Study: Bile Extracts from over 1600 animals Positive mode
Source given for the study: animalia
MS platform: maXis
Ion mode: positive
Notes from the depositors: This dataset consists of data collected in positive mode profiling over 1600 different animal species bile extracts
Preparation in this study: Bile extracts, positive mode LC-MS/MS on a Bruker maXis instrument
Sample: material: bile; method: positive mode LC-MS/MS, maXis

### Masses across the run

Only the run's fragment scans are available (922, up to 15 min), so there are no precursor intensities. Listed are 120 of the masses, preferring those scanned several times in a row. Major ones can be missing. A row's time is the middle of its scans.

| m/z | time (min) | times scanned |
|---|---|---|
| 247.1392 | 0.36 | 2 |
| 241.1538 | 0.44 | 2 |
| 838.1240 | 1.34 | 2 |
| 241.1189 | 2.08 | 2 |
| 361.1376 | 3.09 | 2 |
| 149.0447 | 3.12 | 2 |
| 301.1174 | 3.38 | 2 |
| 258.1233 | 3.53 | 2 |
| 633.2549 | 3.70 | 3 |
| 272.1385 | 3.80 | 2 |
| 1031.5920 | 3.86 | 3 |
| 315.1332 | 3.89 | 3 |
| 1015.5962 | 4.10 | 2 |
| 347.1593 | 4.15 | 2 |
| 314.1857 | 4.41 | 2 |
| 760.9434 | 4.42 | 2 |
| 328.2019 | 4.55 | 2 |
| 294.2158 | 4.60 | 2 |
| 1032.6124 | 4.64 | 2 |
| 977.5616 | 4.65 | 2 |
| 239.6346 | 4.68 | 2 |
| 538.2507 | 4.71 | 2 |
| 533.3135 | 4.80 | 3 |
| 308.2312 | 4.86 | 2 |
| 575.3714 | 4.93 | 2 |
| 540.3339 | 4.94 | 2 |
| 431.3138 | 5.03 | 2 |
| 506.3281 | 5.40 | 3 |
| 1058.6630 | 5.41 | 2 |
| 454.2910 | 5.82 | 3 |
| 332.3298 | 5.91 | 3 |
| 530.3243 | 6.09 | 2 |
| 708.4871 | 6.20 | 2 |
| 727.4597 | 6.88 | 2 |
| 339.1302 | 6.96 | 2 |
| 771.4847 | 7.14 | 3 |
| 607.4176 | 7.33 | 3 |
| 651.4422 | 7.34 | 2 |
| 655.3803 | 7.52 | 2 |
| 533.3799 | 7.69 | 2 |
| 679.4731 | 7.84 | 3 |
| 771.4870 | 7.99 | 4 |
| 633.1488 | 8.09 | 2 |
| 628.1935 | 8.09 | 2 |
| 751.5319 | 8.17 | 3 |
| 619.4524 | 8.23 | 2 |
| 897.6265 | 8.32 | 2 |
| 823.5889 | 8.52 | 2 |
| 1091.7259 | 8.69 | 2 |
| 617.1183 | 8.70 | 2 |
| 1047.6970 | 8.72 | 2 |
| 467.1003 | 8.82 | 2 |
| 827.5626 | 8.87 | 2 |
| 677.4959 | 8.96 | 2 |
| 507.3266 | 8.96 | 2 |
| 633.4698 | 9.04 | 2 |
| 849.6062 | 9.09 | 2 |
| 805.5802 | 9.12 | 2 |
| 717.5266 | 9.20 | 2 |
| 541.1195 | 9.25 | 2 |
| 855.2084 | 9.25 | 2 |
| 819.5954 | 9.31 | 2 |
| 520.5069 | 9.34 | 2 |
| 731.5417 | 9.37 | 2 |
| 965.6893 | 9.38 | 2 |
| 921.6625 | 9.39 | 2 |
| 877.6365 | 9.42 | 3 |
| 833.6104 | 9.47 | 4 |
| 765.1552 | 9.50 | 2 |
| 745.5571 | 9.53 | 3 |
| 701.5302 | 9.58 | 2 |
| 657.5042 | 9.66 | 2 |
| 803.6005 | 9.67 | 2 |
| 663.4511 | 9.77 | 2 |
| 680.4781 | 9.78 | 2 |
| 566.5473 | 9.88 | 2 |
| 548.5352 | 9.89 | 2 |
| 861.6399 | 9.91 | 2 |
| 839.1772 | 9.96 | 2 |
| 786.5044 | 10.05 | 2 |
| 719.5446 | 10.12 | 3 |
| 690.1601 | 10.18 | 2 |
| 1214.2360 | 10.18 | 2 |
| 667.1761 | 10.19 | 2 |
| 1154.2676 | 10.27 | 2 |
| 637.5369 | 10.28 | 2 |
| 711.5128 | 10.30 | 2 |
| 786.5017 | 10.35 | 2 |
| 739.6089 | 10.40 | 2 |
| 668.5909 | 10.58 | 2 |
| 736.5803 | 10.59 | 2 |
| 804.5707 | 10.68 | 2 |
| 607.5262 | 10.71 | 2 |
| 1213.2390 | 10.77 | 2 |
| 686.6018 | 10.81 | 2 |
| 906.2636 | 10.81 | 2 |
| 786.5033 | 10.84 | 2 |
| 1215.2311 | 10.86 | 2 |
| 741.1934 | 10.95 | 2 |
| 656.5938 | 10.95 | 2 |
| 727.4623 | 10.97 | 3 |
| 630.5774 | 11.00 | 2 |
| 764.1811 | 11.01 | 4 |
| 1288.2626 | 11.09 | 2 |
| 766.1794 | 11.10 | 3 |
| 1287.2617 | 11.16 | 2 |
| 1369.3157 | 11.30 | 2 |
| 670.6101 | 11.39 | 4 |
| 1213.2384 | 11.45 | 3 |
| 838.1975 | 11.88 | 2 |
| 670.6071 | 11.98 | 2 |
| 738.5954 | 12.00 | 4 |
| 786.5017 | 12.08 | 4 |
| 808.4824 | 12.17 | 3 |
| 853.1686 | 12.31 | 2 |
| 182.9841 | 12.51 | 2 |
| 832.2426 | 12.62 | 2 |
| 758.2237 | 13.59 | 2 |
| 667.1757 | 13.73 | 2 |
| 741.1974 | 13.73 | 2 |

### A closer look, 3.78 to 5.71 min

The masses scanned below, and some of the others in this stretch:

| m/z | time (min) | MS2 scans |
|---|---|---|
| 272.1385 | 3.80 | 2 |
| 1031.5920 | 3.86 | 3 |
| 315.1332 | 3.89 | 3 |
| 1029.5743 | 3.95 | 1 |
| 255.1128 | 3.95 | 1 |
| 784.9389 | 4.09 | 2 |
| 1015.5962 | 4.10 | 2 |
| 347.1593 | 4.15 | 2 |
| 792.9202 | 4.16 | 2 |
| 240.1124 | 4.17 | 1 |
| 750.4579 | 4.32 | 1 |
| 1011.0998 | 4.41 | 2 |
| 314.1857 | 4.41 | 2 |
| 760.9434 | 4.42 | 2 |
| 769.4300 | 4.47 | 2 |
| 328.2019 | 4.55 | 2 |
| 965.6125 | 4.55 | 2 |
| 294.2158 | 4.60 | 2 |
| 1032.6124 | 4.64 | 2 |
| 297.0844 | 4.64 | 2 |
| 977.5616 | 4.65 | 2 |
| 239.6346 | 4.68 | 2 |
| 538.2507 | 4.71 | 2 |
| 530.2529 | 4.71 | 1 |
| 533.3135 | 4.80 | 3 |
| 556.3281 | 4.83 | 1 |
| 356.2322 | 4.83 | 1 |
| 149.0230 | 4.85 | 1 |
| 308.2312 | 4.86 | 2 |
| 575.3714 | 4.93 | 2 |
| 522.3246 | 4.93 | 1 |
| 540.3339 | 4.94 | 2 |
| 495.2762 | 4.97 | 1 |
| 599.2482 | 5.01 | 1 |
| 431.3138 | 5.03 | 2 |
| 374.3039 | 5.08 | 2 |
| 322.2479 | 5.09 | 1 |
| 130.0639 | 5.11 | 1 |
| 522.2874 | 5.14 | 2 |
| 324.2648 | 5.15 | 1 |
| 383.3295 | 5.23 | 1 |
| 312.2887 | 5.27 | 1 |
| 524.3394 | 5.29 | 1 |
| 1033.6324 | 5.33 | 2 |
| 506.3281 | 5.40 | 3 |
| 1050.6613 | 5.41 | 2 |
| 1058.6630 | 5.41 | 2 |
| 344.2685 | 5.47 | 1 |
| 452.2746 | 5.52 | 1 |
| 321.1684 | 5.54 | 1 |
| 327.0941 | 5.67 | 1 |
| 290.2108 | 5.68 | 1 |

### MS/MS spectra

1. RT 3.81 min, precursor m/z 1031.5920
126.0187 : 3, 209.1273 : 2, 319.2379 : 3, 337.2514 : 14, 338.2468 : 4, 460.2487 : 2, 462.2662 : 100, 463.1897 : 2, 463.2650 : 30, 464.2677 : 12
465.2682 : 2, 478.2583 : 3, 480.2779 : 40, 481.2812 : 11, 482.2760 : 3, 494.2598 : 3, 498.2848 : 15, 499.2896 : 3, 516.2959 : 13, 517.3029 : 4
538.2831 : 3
Ion formula C52H91N2O14S2+; adduct and structure open. Class: Steroids and steroid derivatives.

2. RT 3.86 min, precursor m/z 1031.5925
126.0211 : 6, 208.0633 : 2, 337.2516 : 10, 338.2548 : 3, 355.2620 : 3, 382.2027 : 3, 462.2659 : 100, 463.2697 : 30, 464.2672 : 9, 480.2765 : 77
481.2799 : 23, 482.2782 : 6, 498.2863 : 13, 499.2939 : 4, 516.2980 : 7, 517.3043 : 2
Ion formula C52H91N2O14S2+; adduct and structure open. Class: Steroids and steroid derivatives.
Peak assignments:
- 126.0211 C2H8NO3S+

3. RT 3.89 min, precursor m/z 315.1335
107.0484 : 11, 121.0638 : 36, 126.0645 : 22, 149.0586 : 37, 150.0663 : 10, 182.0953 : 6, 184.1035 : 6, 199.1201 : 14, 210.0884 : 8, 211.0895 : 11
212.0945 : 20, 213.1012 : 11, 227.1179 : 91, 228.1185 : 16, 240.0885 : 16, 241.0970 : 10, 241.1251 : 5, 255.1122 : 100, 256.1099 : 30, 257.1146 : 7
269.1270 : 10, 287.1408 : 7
Ion formula C17H19N2O4+; adduct and structure open.
Peak assignments:
- 107.0484 C7H7O+
- 121.0638 C8H9O+
- 149.0586 C9H9O2+
- 182.0953 C13H12N+
- 212.0945 C13H12N2O+•
- 213.1012 C13H13N2O+
- 227.1179 C14H15N2O+ (C3H4O3 lost)
- 240.0885 C14H12N2O2+•
- 241.0970 C14H13N2O2+ (C3H6O2 lost)
- 255.1122 C15H15N2O2+ (C2H4O2 lost)
- 256.1099 C16H16O3+•
- 269.1270 C16H17N2O2+ (CH2O2 lost)

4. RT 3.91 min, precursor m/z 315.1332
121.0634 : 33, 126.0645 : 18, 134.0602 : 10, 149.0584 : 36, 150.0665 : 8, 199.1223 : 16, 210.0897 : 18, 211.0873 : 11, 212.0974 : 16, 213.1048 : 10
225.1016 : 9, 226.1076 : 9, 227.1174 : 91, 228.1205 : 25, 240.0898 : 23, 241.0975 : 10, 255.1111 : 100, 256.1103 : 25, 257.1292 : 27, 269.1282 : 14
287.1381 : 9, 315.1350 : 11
Ion formula C17H19N2O4+; adduct and structure open.
Peak assignments:
- 121.0634 C8H9O+
- 134.0602 C8H8NO+
- 149.0584 C9H9O2+
- 199.1223 C13H15N2+
- 210.0897 C14H12NO+
- 211.0873 C13H11N2O+
- 225.1016 C14H13N2O+ (C3H6O3 lost)
- 226.1076 C11H16NO4+ (C6H3N lost)
- 227.1174 C14H15N2O+ (C3H4O3 lost)
- 240.0898 C14H12N2O2+•
- 241.0975 C14H13N2O2+ (C3H6O2 lost)
- 255.1111 C15H15N2O2+ (C2H4O2 lost)
- 256.1103 C16H16O3+•
- 257.1292 C15H17N2O2+ (C2H2O2 lost)
- 269.1282 C16H17N2O2+ (CH2O2 lost)
- 287.1381 C16H19N2O3+ (CO lost)
- 315.1350 C17H19N2O4+ (precursor)

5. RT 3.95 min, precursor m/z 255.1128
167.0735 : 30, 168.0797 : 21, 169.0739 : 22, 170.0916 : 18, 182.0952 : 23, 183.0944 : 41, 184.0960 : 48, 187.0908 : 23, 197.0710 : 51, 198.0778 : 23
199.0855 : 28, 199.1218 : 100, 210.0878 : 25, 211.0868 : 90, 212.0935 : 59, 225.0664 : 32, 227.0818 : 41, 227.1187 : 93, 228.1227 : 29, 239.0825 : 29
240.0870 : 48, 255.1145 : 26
Best ion formula, uncertain: C15H15N2O2+. May be an in-source fragment.
Peak assignments:
- 167.0735 C12H9N+•
- 168.0797 C12H10N+ (C3H5NO2 lost)
- 182.0952 C13H12N+ (C2H3NO2 lost)
- 197.0710 C12H9N2O+ (C3H6O lost)
- 198.0778 C12H10N2O+•
- 199.0855 C12H11N2O+ (C3H4O lost)
- 199.1218 C13H15N2+ (C2O2 lost)
- 211.0868 C13H11N2O+ (C2H4O lost)
- 212.0935 C13H12N2O+•
- 225.0664 C13H9N2O2+ (C2H6 lost)
- 227.0818 C13H11N2O2+ (C2H4 lost)
- 227.1187 C14H15N2O+ (CO lost)
- 239.0825 C14H11N2O2+ (CH4 lost)
- 255.1145 C15H15N2O2+ (precursor)

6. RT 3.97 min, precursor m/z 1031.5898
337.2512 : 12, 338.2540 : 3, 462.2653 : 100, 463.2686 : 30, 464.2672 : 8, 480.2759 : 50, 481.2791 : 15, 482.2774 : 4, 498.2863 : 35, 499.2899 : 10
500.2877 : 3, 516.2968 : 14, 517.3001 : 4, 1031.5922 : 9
Ion formula C52H91N2O14S2+; adduct and structure open. Class: Steroids and steroid derivatives.

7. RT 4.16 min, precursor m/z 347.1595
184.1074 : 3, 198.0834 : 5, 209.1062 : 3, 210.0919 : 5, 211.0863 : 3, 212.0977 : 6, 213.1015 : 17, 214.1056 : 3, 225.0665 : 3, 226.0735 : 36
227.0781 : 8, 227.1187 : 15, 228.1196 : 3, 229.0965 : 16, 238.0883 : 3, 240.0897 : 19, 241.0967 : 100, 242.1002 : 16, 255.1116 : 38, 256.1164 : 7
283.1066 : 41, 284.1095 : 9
Likely formula C18H22N2O5 ([M+H]+, ion C18H23N2O5+).
Peak assignments:
- 210.0919 C14H12NO+
- 213.1015 C13H13N2O+
- 226.0735 C13H10N2O2+•
- 227.1187 C14H15N2O+
- 229.0965 C13H13N2O2+
- 240.0897 C14H12N2O2+•
- 241.0967 C14H13N2O2+
- 255.1116 C15H15N2O2+ (C3H8O3 lost)
- 283.1066 C16H15N2O3+

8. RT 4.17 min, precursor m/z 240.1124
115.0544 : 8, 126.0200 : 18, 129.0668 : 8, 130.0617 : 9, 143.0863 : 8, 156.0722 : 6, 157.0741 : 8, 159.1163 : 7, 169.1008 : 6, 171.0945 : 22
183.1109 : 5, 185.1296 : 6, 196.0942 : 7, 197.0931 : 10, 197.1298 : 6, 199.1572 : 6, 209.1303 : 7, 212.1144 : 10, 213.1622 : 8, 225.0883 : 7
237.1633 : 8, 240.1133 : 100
Fragments with one fitting formula: 169.1008 C13H13+, 159.1163 C12H15+, 143.0863 C11H11+, 115.0544 C9H7+. No formula scored well. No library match.

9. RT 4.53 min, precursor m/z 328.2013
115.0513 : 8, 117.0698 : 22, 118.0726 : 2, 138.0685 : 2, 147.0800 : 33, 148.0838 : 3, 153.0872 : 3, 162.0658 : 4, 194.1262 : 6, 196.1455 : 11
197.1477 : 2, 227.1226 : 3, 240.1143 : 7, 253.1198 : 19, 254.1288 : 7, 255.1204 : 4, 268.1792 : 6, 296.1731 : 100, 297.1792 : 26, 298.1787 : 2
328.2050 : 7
Candidate ion formulas, none certain: C19H26N3O2+ 0.66. The first would be C19H25N3O2 as [M+H]+. Under C19H26N3O2+: fragments: 296.1731 C18H22N3O+, 268.1792 C17H22N3+, 254.1288 C15H16N3O+, 147.0800 C10H11O+, 117.0698 C9H9+. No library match.

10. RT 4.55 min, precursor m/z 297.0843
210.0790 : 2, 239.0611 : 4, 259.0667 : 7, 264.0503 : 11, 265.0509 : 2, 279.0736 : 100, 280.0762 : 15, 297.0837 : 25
[M+H]+ of Flunixin (C14H11F3N2O2); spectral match. Cc1c(Nc2ncccc2C(=O)O)cccc1C(F)(F)F.
Peak assignments:
- 239.0611 C11H9F2N2O2+ (C3H3F lost)
- 264.0503 C13H7F3N2O+•
- 279.0736 C14H10F3N2O+ (H2O lost)
- 297.0837 C14H12F3N2O2+ (precursor)

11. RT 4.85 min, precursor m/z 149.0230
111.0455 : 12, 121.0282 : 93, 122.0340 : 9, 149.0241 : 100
Ion formula C8H5O3+; adduct and structure open.
Peak assignments:
- 121.0282 C7H5O2+ (CO lost)
- 149.0241 C8H5O3+ (precursor)

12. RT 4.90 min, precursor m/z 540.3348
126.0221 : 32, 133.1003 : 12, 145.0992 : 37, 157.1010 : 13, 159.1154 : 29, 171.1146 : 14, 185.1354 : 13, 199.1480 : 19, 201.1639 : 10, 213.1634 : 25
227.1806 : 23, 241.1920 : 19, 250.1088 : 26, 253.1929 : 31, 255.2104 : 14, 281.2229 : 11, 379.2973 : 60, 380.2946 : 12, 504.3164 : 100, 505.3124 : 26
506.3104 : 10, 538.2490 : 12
Ion formula C29H50NO6S+; adduct and structure open. Class: Steroids and steroid derivatives.
Peak assignments:
- 126.0221 C2H8NO3S+
- 133.1003 C10H13+
- 157.1010 C12H13+
- 159.1154 C12H15+
- 185.1354 C11H21S+
- 199.1480 C15H19+
- 201.1639 C15H21+
- 213.1634 C16H21+
- 250.1088 C10H20NO4S+
- 253.1929 C19H25+
- 255.2104 C19H27+
- 379.2973 C27H39O+
- 380.2946 C26H38NO+
- 504.3164 C29H46NO4S+ (2 H2O lost)

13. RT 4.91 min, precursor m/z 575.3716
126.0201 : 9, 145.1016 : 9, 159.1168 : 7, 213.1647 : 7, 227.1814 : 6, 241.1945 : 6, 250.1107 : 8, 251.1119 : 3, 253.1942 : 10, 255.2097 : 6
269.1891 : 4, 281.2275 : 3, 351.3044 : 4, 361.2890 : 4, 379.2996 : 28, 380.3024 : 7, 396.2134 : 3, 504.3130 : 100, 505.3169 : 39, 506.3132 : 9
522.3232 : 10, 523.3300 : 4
Likely formula C29H51NO7S ([M+NH4]+, ion C29H55N2O7S+). Class: Steroids and steroid derivatives.
Possible structures for C29H51NO7S [M+NH4]+ (probability):
- CC(CCCC(C)C1CCC2C3C(O)CC4CC(O)CCC4(C)C3CC(O)C12C)C(=O)NCCS(=O)(=O)O 0.47
- none of these 0.53
Peak assignments:
- 145.1016 C11H13+
- 159.1168 C12H15+
- 213.1647 C16H21+
- 227.1814 C14H27S+
- 241.1945 C18H25+
- 250.1107 C10H20NO4S+
- 253.1942 C19H25+
- 255.2097 C19H27+
- 351.3044 C26H39+
- 504.3130 C29H46NO4S+
- 506.3132 C25H48NO7S+ (C4H7N lost)
- 522.3232 C29H48NO5S+ (2 H2O + NH3 lost)

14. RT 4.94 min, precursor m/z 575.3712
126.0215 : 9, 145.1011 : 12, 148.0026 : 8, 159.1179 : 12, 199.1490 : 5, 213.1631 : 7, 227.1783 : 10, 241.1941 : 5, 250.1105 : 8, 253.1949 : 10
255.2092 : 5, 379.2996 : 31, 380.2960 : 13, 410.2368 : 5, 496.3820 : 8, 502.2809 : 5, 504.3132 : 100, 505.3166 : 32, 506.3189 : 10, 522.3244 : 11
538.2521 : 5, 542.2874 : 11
Likely formula C29H51NO7S ([M+NH4]+, ion C29H55N2O7S+). Class: Steroids and steroid derivatives.
Possible structures for C29H51NO7S [M+NH4]+ (probability):
- CC(CCCC(C)C1CCC2C3C(O)CC4CC(O)CCC4(C)C3CC(O)C12C)C(=O)NCCS(=O)(=O)O 0.47
- none of these 0.53
Peak assignments:
- 126.0215 C2H8NO3S+
- 145.1011 C11H13+
- 199.1490 C15H19+
- 213.1631 C16H21+
- 227.1783 C17H23+
- 241.1941 C18H25+
- 250.1105 C10H20NO4S+
- 253.1949 C19H25+
- 255.2092 C19H27+
- 502.2809 C25H44NO7S+ (C4H11N lost)
- 504.3132 C29H46NO4S+
- 522.3244 C29H48NO5S+ (2 H2O + NH3 lost)

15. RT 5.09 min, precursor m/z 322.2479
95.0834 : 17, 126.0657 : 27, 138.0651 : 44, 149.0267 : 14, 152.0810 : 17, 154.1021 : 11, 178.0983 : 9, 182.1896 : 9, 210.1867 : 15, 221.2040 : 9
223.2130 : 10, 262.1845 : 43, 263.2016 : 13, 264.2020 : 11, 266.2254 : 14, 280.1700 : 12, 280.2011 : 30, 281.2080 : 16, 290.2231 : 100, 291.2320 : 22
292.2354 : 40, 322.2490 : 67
Neutral losses: CH4O to 290.2231, C3H6 to 280.2011. Fragments with one fitting formula: 152.0810 C7H10N3O+. No formula scored well. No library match.

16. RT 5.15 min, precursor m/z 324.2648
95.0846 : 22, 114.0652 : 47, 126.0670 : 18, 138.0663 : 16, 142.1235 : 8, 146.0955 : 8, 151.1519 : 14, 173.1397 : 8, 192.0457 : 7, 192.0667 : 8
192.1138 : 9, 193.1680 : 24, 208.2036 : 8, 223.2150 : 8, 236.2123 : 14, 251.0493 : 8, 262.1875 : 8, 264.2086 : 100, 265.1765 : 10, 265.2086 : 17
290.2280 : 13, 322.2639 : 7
Fragments with one fitting formula: 146.0955 C10H12N+, 114.0652 C4H8N3O+, 95.0846 C7H11+. No formula scored well. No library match.

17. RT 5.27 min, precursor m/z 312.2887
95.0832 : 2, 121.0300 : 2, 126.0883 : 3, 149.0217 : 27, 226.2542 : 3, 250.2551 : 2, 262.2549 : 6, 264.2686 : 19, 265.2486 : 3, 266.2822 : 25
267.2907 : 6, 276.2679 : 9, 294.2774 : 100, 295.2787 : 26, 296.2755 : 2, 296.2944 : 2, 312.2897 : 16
Ion formula C19H38NO2+; adduct and structure open.
Peak assignments:
- 264.2686 C18H34N+ (CH4O2 lost)
- 266.2822 C18H36N+ (CH2O2 lost)
- 276.2679 C19H34N+ (2 H2O lost)
- 294.2774 C19H36NO+ (H2O lost)
- 312.2897 C19H38NO2+ (precursor)

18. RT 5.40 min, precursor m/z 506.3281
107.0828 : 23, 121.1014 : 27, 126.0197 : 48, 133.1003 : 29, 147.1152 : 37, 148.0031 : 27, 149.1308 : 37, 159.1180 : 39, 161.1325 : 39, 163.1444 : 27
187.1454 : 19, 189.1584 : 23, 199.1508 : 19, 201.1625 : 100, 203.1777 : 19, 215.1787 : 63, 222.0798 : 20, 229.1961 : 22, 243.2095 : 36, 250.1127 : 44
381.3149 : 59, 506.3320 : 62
Likely formula C29H51NO6S ([M+H-2H2O]+, ion C29H48NO4S+). Class: Steroids and steroid derivatives.
Possible structures for C29H51NO6S [M+H-2H2O]+ (probability):
- 3alpha,7alpha-dihydroxy-5beta-cholestan-26-oyl taurine, CC(CCCC(C)C1CCC2C3C(O)CC4CC(O)CCC4(C)C3CCC12C)C(=O)NCCS(=O)(=O)O 0.48
- none of these 0.52
Peak assignments:
- 121.1014 C9H13+
- 133.1003 C10H13+
- 161.1325 C12H17+
- 199.1508 C12H23S+
- 201.1625 C15H21+
- 203.1777 C15H23+
- 215.1787 C16H23+
- 222.0798 C8H16NO4S+
- 229.1961 C17H25+
- 243.2095 C18H27+
- 381.3149 C27H41O+
- 506.3320 C29H48NO4S+ (precursor)

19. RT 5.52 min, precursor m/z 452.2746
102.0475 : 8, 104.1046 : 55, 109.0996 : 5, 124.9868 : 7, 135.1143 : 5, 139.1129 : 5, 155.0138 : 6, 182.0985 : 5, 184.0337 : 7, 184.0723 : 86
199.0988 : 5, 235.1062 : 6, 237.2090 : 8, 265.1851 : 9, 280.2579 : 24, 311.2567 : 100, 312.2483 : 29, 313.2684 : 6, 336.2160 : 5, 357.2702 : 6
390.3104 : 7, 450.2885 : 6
Ion formula C21H43NO7P+; adduct and structure open. Class: Glycerophospholipids.
Peak assignments:
- 184.0723 C5H15NO4P+
- 311.2567 C19H35O3+
- 336.2160 C19H30NO4+

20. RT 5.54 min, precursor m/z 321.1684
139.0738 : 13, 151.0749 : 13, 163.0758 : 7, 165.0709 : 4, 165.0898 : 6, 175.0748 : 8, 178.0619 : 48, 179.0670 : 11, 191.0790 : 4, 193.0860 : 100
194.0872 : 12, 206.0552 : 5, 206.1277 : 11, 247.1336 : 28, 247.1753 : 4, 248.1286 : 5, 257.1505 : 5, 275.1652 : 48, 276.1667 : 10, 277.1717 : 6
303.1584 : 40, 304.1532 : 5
Likely formula C18H24O5 ([M+H]+, ion C18H25O5+).
Possible structures for C18H24O5 [M+H]+ (probability):
- 4-(5-cyclohexyl-2,4-dimethoxyphenyl)-4-oxobutanoic acid, COc1cc(OC)c(C2CCCCC2)cc1C(=O)CCC(=O)O 0.10
- COc1cc(OC)c(C(=O)CCC(=O)O)cc1CC1CCCC1 0.03
- none of these 0.87
Peak assignments:
- 151.0749 C9H11O2+
- 163.0758 C10H11O2+
- 165.0898 C10H13O2+
- 175.0748 C11H11O2+
- 178.0619 C10H10O3+•
- 193.0860 C11H13O3+
- 247.1336 C15H19O3+ (C3H6O2 lost)
- 275.1652 C17H23O3+ (CH2O2 lost)
- 303.1584 C18H23O4+ (H2O lost)

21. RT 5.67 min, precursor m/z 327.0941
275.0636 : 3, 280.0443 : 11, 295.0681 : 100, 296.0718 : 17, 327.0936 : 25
Likely formula C15H13F3N2O3 ([M+H]+, ion C15H14F3N2O3+).
Possible structures for C15H13F3N2O3 [M+H]+ (probability):
- COC(=O)c1cccnc1Nc1ccc(OC)c(C(F)(F)F)c1 0.46
- none of these 0.54
Peak assignments:
- 280.0443 C13H7F3N2O2+•
- 295.0681 C14H10F3N2O2+ (CH4O lost)
- 327.0936 C15H14F3N2O3+ (precursor)

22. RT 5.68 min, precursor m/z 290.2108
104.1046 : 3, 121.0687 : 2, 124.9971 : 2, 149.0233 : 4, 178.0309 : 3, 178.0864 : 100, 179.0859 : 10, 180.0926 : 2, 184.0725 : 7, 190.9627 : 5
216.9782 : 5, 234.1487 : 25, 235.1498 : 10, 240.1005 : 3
Ion formula C18H28NO2+; adduct and structure open.
Peak assignments:
- 178.0864 C10H12NO2+
- 234.1487 C14H20NO2+ (C4H8 lost)

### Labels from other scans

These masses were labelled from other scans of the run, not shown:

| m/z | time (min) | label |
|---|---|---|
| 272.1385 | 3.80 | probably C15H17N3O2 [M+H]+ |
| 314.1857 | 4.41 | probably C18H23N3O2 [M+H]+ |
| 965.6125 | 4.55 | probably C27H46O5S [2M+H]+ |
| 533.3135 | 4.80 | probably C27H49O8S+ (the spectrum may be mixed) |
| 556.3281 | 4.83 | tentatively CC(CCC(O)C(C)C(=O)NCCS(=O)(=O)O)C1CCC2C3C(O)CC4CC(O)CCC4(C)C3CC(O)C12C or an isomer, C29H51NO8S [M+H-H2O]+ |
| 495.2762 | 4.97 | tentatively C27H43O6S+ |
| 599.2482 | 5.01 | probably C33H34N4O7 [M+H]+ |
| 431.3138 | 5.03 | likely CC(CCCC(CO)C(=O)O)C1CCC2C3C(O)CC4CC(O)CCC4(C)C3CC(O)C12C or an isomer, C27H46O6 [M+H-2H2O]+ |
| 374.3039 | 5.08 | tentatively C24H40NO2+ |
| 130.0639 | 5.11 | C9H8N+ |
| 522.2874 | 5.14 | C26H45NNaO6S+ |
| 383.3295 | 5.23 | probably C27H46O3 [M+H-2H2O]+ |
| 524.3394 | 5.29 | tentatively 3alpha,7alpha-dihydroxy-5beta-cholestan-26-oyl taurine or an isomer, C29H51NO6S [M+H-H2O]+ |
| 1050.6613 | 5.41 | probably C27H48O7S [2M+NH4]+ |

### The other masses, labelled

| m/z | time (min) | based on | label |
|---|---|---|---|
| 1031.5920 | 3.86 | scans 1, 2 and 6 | C52H91N2O14S2+ |
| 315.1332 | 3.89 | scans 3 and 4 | C17H19N2O4+ |
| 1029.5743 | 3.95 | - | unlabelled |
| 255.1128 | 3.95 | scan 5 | tentatively C15H15N2O2+ |
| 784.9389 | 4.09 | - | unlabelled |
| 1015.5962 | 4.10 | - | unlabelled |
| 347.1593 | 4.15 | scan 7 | probably C18H22N2O5 [M+H]+ |
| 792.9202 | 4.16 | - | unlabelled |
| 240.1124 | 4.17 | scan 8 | unlabelled |
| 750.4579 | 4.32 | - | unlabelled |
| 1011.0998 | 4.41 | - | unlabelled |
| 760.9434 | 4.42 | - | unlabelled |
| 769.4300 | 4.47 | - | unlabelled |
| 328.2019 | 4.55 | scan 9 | unlabelled |
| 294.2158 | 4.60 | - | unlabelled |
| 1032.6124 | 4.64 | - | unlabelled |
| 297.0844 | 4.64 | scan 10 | putatively Flunixin, C14H11F3N2O2 [M+H]+ |
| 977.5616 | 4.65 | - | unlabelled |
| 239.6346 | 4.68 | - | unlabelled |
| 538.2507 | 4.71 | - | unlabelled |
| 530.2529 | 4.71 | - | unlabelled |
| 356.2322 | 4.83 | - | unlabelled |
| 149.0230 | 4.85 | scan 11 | C8H5O3+ |
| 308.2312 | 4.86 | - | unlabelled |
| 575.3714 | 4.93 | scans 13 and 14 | probably C29H51NO7S [M+NH4]+ |
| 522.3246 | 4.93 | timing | probably [M+H-2H2O]+ of the molecule that gives 575.3714 (C29H51NO7S) |
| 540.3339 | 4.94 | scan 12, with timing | probably [M+H-H2O]+ of the molecule that gives 575.3714 (C29H51NO7S) |
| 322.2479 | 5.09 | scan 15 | unlabelled |
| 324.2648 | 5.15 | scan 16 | unlabelled |
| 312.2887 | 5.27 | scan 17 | C19H38NO2+ |
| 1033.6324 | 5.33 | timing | probably [2M+H]+ of the molecule that gives 1050.6613 (C27H48O7S) |
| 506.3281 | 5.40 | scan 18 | probably C29H51NO6S [M+H-2H2O]+ |
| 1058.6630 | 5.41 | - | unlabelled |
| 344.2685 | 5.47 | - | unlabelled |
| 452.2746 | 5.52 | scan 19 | C21H43NO7P+ |
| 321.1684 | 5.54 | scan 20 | probably C18H24O5 [M+H]+ |
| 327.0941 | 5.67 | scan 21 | probably C15H13F3N2O3 [M+H]+ |
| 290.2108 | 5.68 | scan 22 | C18H28NO2+ |

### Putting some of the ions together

- At 4.93 min, 3 masses probably come from one molecule, C29H51NO7S: 575.3714 [M+NH4]+, 540.3339 [M+H-H2O]+ and 522.3246 [M+H-2H2O]+.
- At 5.41 min, 2 masses probably come from one molecule, C27H48O7S: 1050.6613 [2M+NH4]+ and 1033.6324 [2M+H]+.